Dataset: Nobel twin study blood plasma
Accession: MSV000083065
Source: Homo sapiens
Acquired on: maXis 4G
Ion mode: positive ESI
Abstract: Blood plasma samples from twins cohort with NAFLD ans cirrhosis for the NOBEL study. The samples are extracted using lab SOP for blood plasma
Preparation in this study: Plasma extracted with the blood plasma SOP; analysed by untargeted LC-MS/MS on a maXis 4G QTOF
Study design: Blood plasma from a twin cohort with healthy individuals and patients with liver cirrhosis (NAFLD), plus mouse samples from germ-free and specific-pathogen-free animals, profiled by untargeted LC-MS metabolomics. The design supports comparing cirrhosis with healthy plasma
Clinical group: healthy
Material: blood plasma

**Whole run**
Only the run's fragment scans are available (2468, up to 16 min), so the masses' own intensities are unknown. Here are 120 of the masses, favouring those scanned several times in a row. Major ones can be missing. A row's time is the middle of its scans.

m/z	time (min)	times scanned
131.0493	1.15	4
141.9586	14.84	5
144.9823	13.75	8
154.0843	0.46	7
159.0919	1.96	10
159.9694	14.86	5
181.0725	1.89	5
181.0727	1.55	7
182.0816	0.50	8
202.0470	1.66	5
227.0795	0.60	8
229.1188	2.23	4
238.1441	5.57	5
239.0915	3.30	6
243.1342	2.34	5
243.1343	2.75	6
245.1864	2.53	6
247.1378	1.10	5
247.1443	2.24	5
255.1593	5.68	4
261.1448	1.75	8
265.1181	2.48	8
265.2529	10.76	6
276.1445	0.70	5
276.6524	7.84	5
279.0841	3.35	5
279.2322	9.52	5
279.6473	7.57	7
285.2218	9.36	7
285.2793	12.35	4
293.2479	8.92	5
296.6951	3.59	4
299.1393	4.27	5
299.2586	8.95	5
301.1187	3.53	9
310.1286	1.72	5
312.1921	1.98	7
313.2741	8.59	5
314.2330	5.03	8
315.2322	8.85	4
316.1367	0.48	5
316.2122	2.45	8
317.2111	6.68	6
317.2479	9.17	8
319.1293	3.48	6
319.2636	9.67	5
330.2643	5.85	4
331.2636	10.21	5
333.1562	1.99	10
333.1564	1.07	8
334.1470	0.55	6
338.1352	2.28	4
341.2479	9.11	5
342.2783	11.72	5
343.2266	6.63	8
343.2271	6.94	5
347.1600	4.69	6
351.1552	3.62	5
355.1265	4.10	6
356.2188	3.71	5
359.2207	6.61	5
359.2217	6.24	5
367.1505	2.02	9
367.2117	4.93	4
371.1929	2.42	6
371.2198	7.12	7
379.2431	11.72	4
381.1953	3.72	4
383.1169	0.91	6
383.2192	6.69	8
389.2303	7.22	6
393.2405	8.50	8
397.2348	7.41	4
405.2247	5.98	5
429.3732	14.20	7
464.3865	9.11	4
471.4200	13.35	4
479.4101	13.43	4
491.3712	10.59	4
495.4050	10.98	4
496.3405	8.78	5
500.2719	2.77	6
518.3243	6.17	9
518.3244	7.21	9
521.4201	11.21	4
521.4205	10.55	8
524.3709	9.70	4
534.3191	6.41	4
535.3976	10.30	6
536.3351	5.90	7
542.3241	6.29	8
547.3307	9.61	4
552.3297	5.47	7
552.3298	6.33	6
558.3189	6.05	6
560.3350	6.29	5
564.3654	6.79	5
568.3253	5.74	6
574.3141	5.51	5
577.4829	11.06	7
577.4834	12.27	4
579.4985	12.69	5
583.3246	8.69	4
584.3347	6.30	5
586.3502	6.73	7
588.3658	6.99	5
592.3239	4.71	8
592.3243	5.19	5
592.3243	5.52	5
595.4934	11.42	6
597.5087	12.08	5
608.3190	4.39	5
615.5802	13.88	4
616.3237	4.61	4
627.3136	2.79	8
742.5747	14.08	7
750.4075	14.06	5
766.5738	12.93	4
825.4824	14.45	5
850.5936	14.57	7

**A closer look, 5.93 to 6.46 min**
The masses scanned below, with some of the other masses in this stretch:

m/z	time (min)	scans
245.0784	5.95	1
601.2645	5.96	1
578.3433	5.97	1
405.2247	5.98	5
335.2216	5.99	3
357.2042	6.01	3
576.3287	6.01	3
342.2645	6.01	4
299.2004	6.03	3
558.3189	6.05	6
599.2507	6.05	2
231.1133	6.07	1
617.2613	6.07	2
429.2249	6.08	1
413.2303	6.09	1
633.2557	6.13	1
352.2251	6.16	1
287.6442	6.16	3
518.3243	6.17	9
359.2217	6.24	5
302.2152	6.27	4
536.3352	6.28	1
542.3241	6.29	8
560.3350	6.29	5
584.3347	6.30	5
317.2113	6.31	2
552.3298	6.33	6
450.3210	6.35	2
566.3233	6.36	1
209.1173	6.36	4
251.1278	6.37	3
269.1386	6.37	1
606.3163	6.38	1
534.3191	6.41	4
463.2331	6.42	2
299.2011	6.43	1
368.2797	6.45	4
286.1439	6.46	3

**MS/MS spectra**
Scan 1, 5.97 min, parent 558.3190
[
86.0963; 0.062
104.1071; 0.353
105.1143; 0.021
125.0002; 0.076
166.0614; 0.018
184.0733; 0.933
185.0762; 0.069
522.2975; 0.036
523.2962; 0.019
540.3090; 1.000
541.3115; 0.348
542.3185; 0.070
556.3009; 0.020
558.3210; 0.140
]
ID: Likely formula C28H48NO8P ([M+H]+, ion C28H49NO8P+). (p = 0.91). Likely class: Glycerophospholipids.
Annotated peaks: 86.0963: C5H12N+; 104.1071: C5H14NO+; 125.0002: C2H6O4P+; 184.0733: C5H15NO4P+; 540.3090: C28H47NO7P+; 558.3210: C28H49NO8P+ precursor

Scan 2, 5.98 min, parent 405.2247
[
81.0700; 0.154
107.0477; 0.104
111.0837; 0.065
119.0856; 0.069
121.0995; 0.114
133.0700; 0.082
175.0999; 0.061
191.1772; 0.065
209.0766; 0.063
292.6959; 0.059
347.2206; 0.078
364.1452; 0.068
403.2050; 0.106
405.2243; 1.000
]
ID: Ion formula probably C21H34NaO6+.

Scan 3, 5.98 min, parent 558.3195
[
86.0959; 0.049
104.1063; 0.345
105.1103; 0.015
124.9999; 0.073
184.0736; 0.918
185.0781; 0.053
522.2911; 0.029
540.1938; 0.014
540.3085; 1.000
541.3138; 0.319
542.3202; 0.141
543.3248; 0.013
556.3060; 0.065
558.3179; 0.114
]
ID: Likely formula C28H48NO8P ([M+H]+, ion C28H49NO8P+). (p = 0.91). Likely class: Glycerophospholipids.
Annotated peaks: 86.0959: C5H12N+; 104.1063: C5H14NO+; 124.9999: C2H6O4P+; 184.0736: C5H15NO4P+; 540.3085: C28H47NO7P+; 558.3179: C28H49NO8P+ precursor

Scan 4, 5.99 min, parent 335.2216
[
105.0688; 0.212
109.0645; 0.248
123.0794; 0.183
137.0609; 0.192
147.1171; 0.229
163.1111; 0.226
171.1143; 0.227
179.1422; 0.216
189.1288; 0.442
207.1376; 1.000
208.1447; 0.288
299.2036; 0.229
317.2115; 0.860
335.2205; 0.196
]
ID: Likely formula C20H30O4 ([M+H]+, ion C20H31O4+). (p = 0.79).
Annotated peaks: 109.0645: C7H9O+; 147.1171: C11H15+; 163.1111: C11H15O+; 179.1422: C12H19O+; 207.1376: C13H19O2+; 317.2115: C20H29O3+; 335.2205: C20H31O4+ precursor

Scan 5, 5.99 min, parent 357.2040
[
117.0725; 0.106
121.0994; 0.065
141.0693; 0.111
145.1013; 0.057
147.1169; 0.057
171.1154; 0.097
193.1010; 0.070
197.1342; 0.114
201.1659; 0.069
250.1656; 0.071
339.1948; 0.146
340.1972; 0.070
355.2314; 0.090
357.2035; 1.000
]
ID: Elutes with scan 4, and together they fit one molecule, C20H30O4, as [M+H]+ there and [M+Na]+ here. The ion is then C20H30NaO4+.

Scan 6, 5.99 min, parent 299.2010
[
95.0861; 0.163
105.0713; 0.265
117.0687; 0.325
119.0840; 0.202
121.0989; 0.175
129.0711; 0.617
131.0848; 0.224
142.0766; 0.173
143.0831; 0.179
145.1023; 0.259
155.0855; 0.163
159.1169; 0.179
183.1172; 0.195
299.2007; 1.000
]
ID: Composition C20H27O2+; not identified further.

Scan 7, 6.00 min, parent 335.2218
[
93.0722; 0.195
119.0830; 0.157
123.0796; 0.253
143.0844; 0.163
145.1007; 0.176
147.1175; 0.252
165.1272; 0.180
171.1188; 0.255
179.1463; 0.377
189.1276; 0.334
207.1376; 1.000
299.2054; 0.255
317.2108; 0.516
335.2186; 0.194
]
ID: Composition C20H31O4+; not identified further. (p = 1.00).
Annotated peaks: 123.0796: C8H11O+; 145.1007: C11H13+; 147.1175: C11H15+; 165.1272: C11H17O+; 189.1276: C13H17O+; 207.1376: C13H19O2+; 317.2108: C20H29O3+; 335.2186: C20H31O4+ precursor

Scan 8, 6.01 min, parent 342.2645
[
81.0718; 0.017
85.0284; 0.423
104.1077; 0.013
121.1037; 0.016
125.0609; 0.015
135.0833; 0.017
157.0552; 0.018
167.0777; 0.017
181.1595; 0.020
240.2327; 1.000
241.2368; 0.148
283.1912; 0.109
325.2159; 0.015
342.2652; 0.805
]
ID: Composition C19H36NO4+; not identified further. (p = 1.00).
Annotated peaks: 85.0284: C4H5O2+; 240.2327: C15H30NO+; 283.1912: C16H27O4+; 342.2652: C19H36NO4+ precursor

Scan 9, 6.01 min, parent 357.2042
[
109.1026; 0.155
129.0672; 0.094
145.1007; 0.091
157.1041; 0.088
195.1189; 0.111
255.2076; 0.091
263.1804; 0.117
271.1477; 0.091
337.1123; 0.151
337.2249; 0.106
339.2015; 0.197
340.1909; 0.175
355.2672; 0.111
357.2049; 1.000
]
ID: Elutes with scan 4, and together they fit one molecule, C20H30O4, as [M+H]+ there and [M+Na]+ here. That would make the ion C20H30NaO4+.

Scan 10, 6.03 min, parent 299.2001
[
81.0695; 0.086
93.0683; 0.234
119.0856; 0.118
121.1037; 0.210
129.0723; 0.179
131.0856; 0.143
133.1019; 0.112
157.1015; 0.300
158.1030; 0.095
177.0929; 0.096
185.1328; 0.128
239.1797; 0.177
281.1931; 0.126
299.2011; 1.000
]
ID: Ion formula probably C20H27O2+.

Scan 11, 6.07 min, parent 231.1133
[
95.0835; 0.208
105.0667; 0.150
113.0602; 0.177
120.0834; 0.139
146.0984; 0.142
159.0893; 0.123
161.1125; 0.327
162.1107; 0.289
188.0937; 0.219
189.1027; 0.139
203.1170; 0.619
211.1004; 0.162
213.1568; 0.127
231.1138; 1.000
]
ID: Likely formula C13H14N2O2 ([M+H]+, ion C13H15N2O2+).

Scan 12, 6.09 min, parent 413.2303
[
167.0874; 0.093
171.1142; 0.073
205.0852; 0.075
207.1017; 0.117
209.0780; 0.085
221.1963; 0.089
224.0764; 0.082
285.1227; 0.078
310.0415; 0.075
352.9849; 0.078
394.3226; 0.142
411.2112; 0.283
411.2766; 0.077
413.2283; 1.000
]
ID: No confident formula. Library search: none.

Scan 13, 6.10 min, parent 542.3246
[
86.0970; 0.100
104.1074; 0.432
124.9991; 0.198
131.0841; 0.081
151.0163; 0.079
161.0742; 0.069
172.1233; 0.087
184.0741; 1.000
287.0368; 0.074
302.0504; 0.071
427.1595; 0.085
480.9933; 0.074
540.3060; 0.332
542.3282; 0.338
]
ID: Level 3: LPC 20:5 | C28H48NO7P | [M+H]+.
Annotated peaks: 86.0970: C5H12N+; 104.1074: C5H14NO+; 124.9991: C2H6O4P+; 151.0163: C4H8O4P+; 184.0741: C5H15NO4P+; 542.3282: C28H49NO7P+ precursor

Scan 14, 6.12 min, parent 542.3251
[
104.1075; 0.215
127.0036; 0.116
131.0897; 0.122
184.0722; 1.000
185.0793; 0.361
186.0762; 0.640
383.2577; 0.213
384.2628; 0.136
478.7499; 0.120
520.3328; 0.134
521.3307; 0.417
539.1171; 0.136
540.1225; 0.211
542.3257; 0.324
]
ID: [M+H]+ of LPC 20:5, C28H48NO7P (rule-based lipid annotation).
Annotated peaks: 104.1075: C5H14NO+; 127.0036: C5H3O4+; 186.0762: C8H12NO4+; 383.2577: C25H35O3+; 542.3257: C28H49NO7P+ precursor

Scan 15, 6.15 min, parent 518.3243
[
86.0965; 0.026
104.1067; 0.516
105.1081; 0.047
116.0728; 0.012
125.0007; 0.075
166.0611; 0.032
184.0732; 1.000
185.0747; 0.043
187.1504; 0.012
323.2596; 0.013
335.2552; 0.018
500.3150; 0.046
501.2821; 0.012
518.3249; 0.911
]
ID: Fragments are those of a lysophosphatidylcholine. Mass fits LPC 18:3, C26H48NO7P, as [M+H]+.
Annotated peaks: 104.1067: C5H14NO+; 125.0007: C2H6O4P+; 184.0732: C5H15NO4P+; 500.3150: C26H47NO6P+; 518.3249: C26H49NO7P+ precursor

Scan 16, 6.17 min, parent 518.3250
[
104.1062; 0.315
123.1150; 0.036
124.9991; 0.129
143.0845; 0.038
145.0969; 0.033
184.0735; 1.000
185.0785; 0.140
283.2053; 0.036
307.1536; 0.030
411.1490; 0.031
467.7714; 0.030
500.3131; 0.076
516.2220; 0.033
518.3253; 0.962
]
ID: Fragments are those of a lysophosphatidylcholine. Mass fits LPC 18:3, C26H48NO7P, as [M+H]+.
Annotated peaks: 104.1062: C5H14NO+; 124.9991: C2H6O4P+; 184.0735: C5H15NO4P+; 500.3131: C26H47NO6P+; 518.3253: C26H49NO7P+ precursor

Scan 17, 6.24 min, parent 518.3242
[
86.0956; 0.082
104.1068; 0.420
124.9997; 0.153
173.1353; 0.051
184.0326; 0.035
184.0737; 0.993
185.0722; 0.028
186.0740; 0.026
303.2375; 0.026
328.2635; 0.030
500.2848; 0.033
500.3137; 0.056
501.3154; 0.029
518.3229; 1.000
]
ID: LPC 18:3, C26H48NO7P, [M+H]+; lysophosphatidylcholine by its class-specific fragments.
Annotated peaks: 86.0956: C5H12N+; 104.1068: C5H14NO+; 124.9997: C2H6O4P+; 184.0737: C5H15NO4P+; 500.3137: C26H47NO6P+; 518.3229: C26H49NO7P+ precursor

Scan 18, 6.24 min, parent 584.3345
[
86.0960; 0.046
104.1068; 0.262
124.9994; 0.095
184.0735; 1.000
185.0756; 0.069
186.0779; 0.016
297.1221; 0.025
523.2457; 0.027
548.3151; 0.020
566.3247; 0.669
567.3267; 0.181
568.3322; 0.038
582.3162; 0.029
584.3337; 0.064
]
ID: Likely formula C30H50NO8P ([M+H]+, ion C30H51NO8P+). (p = 0.95).
Annotated peaks: 86.0960: C5H12N+; 104.1068: C5H14NO+; 124.9994: C2H6O4P+; 184.0735: C5H15NO4P+; 566.3247: C30H49NO7P+; 584.3337: C30H51NO8P+ precursor

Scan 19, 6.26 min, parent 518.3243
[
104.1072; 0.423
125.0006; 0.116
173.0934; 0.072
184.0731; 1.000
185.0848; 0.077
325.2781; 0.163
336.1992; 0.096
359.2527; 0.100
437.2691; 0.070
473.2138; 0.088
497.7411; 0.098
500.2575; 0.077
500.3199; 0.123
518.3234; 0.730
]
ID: lysophosphatidylcholine; LPC 18:3; C26H48NO7P; [M+H]+.
Annotated peaks: 104.1072: C5H14NO+; 125.0006: C2H6O4P+; 184.0731: C5H15NO4P+; 518.3234: C26H49NO7P+ precursor

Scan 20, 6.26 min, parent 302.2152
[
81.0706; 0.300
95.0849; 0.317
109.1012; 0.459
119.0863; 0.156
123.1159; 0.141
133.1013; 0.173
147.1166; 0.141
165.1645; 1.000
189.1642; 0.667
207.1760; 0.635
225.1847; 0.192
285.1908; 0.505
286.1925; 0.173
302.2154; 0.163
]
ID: Composition C16H32NO2S+; not identified further. (p = 0.97). Likely class: Fatty Acyls.
Annotated peaks: 81.0706: C6H9+; 95.0849: C7H11+; 109.1012: C8H13+; 119.0863: C9H11+; 133.1013: C10H13+; 147.1166: C11H15+; 165.1645: C12H21+; 189.1642: C14H21+; 225.1847: C14H25O2+; 302.2154: C16H32NO2S+ precursor

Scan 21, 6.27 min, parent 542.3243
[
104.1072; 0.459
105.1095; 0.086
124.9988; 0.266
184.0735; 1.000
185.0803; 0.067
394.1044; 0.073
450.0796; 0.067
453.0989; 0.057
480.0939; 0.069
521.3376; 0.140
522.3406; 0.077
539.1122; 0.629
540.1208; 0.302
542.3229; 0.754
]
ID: Fragments are those of a lysophosphatidylcholine. Mass fits LPC 20:5, C28H48NO7P, as [M+H]+.
Annotated peaks: 104.1072: C5H14NO+; 184.0735: C5H15NO4P+; 185.0803: C9H13O4+; 542.3229: C28H49NO7P+ precursor

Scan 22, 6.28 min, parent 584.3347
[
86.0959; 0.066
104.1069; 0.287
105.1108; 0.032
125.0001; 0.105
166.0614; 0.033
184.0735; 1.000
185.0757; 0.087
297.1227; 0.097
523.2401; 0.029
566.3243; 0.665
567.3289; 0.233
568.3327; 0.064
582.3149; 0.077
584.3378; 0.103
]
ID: Likely formula C30H50NO8P ([M+H]+, ion C30H51NO8P+). (p = 0.95).
Annotated peaks: 86.0959: C5H12N+; 104.1069: C5H14NO+; 125.0001: C2H6O4P+; 184.0735: C5H15NO4P+; 566.3243: C30H49NO7P+; 584.3378: C30H51NO8P+ precursor

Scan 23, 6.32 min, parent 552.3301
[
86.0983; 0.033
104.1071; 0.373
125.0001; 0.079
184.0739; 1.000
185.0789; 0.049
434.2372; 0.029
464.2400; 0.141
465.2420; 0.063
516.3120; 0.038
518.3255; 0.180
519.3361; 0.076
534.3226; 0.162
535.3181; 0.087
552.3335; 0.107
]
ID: Likely formula C26H50NO9P ([M+H]+, ion C26H51NO9P+). (p = 0.96). Likely class: Glycerophospholipids.
Annotated peaks: 104.1071: C5H14NO+; 125.0001: C2H6O4P+; 184.0739: C5H15NO4P+; 464.2400: C21H39NO8P+; 552.3335: C26H51NO9P+ precursor

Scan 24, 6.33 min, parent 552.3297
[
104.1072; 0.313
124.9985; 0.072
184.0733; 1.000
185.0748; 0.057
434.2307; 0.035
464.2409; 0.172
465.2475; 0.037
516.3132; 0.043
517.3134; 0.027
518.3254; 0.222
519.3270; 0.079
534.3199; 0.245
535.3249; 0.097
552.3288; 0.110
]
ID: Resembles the [M+H]+ spectrum of LPC 18:2 (m/z 520.3398); the precursor differs by +O2. So [M+H]+ of C26H50NO9P. Reads as two more oxygens. The link is tentative.
Annotated peaks: 104.1072: C5H14NO+; 184.0733: C5H15NO4P+; 534.3199: C26H49NO8P+; 552.3288: C26H51NO9P+ precursor

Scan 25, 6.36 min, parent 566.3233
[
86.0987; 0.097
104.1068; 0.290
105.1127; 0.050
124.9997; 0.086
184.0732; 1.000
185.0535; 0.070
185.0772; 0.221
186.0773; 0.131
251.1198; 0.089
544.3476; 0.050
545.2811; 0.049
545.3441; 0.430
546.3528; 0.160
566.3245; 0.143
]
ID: Appears at about the same time as scan 18, and together they fit one molecule, C30H50NO8P, as [M+H]+ there and [M+H-H2O]+ here. The ion is then C30H49NO7P+.
Annotated peaks: 104.1068: C5H14NO+; 124.9997: C2H6O4P+; 184.0732: C5H15NO4P+

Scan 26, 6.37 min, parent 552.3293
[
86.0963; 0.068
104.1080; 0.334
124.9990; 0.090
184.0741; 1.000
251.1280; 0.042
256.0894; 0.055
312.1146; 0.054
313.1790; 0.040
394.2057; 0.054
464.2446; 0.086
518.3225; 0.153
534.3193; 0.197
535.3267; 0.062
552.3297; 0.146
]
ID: Likely formula C26H50NO9P ([M+H]+, ion C26H51NO9P+). (p = 0.90).
Annotated peaks: 86.0963: C5H12N+; 104.1080: C5H14NO+; 124.9990: C2H6O4P+; 184.0741: C5H15NO4P+; 251.1280: C14H19O4+; 534.3193: C26H49NO8P+; 552.3297: C26H51NO9P+ precursor

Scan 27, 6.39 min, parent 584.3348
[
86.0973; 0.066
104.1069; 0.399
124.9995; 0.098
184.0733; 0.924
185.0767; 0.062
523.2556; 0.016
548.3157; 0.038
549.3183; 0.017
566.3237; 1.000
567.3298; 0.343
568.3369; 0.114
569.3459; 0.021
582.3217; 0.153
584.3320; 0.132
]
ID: Likely formula C30H50NO8P ([M+H]+, ion C30H51NO8P+). (p = 0.95).
Annotated peaks: 86.0973: C5H12N+; 104.1069: C5H14NO+; 124.9995: C2H6O4P+; 184.0733: C5H15NO4P+; 566.3237: C30H49NO7P+; 584.3320: C30H51NO8P+ precursor

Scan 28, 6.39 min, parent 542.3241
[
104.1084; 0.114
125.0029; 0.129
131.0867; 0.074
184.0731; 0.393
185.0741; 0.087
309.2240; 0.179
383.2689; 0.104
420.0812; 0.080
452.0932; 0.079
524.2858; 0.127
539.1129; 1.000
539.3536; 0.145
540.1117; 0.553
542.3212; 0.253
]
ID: [M+H]+ of LPC 20:5, C28H48NO7P (rule-based lipid annotation).
Annotated peaks: 184.0731: C5H15NO4P+; 542.3212: C28H49NO7P+ precursor

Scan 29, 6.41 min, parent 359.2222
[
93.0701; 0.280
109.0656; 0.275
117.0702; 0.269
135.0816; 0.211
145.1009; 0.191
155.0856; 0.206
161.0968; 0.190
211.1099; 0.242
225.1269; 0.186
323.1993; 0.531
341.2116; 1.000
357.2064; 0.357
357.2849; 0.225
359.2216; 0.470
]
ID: Composition C22H31O4+; not identified further. (p = 1.00).
Annotated peaks: 93.0701: C7H9+; 109.0656: C7H9O+; 117.0702: C9H9+; 145.1009: C11H13+; 155.0856: C12H11+; 161.0968: C11H13O+; 225.1269: C16H17O+; 341.2116: C22H29O3+; 359.2216: C22H31O4+ precursor
Structure candidates for C22H30O4 [M+H]+, most likely first: Canrenoic acid, CC12CCC(=O)C=C1C=CC1C2CCC2(C)C1CCC2(O)CCC(=O)O (0.26); none of these (0.74)

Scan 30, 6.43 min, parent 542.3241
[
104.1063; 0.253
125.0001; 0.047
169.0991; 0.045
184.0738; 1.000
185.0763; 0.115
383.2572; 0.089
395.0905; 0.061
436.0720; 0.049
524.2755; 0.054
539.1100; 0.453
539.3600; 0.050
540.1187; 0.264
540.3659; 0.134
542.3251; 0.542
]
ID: Fragments are those of a lysophosphatidylcholine. Mass fits LPC 20:5, C28H48NO7P, as [M+H]+.
Annotated peaks: 104.1063: C5H14NO+; 125.0001: C2H6O4P+; 169.0991: C6H18O3P+; 184.0738: C5H15NO4P+; 542.3251: C28H49NO7P+ precursor

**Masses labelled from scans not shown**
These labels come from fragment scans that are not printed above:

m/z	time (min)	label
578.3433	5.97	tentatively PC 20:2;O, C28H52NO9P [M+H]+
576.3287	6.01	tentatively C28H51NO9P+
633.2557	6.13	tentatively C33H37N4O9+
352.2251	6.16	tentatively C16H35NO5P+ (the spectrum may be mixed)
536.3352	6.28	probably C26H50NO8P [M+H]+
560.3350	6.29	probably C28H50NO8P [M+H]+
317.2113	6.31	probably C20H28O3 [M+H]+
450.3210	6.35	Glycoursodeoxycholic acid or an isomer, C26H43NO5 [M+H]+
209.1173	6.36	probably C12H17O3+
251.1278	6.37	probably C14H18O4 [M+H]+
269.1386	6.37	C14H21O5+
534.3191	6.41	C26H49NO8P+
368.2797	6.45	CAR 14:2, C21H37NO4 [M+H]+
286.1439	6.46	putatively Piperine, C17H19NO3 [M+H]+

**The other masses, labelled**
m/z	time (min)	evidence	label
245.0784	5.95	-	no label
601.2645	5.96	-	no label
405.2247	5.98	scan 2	tentatively C21H34NaO6+
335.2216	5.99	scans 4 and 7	probably C20H30O4 [M+H]+
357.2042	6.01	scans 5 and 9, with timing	probably [M+Na]+ of the molecule that gives 335.2216 (C20H30O4)
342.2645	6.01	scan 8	C19H36NO4+
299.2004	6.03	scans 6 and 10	probably C20H27O2+
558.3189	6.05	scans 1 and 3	probably C28H48NO8P [M+H]+
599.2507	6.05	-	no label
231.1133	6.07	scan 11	probably C13H14N2O2 [M+H]+
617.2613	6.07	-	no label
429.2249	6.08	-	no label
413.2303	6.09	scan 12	no label
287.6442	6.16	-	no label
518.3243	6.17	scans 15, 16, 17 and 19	LPC 18:3, C26H48NO7P [M+H]+
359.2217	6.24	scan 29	C22H31O4+
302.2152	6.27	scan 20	C16H32NO2S+
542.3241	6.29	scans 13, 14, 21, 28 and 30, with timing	LPC 20:5, C28H48NO7P [M+H]+, though it may just be [M+H-H2O]+ of the molecule that gives 560.3350 (C28H50NO8P)
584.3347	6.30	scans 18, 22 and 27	probably C30H50NO8P [M+H]+
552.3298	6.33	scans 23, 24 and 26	probably C26H50NO9P [M+H]+
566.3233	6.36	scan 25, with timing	probably [M+H-H2O]+ of the molecule that gives 584.3347 (C30H50NO8P)
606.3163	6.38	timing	probably [M+Na]+ of the molecule that gives 584.3347 (C30H50NO8P)
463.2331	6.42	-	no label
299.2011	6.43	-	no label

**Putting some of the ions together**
- At 5.99 min, 2 masses probably come from one molecule, C20H30O4: 335.2216 [M+H]+ and 357.2042 [M+Na]+.
- At 6.30 min, 3 masses probably come from one molecule, C30H50NO8P: 584.3347 [M+H]+, 606.3163 [M+Na]+ and 566.3233 [M+H-H2O]+.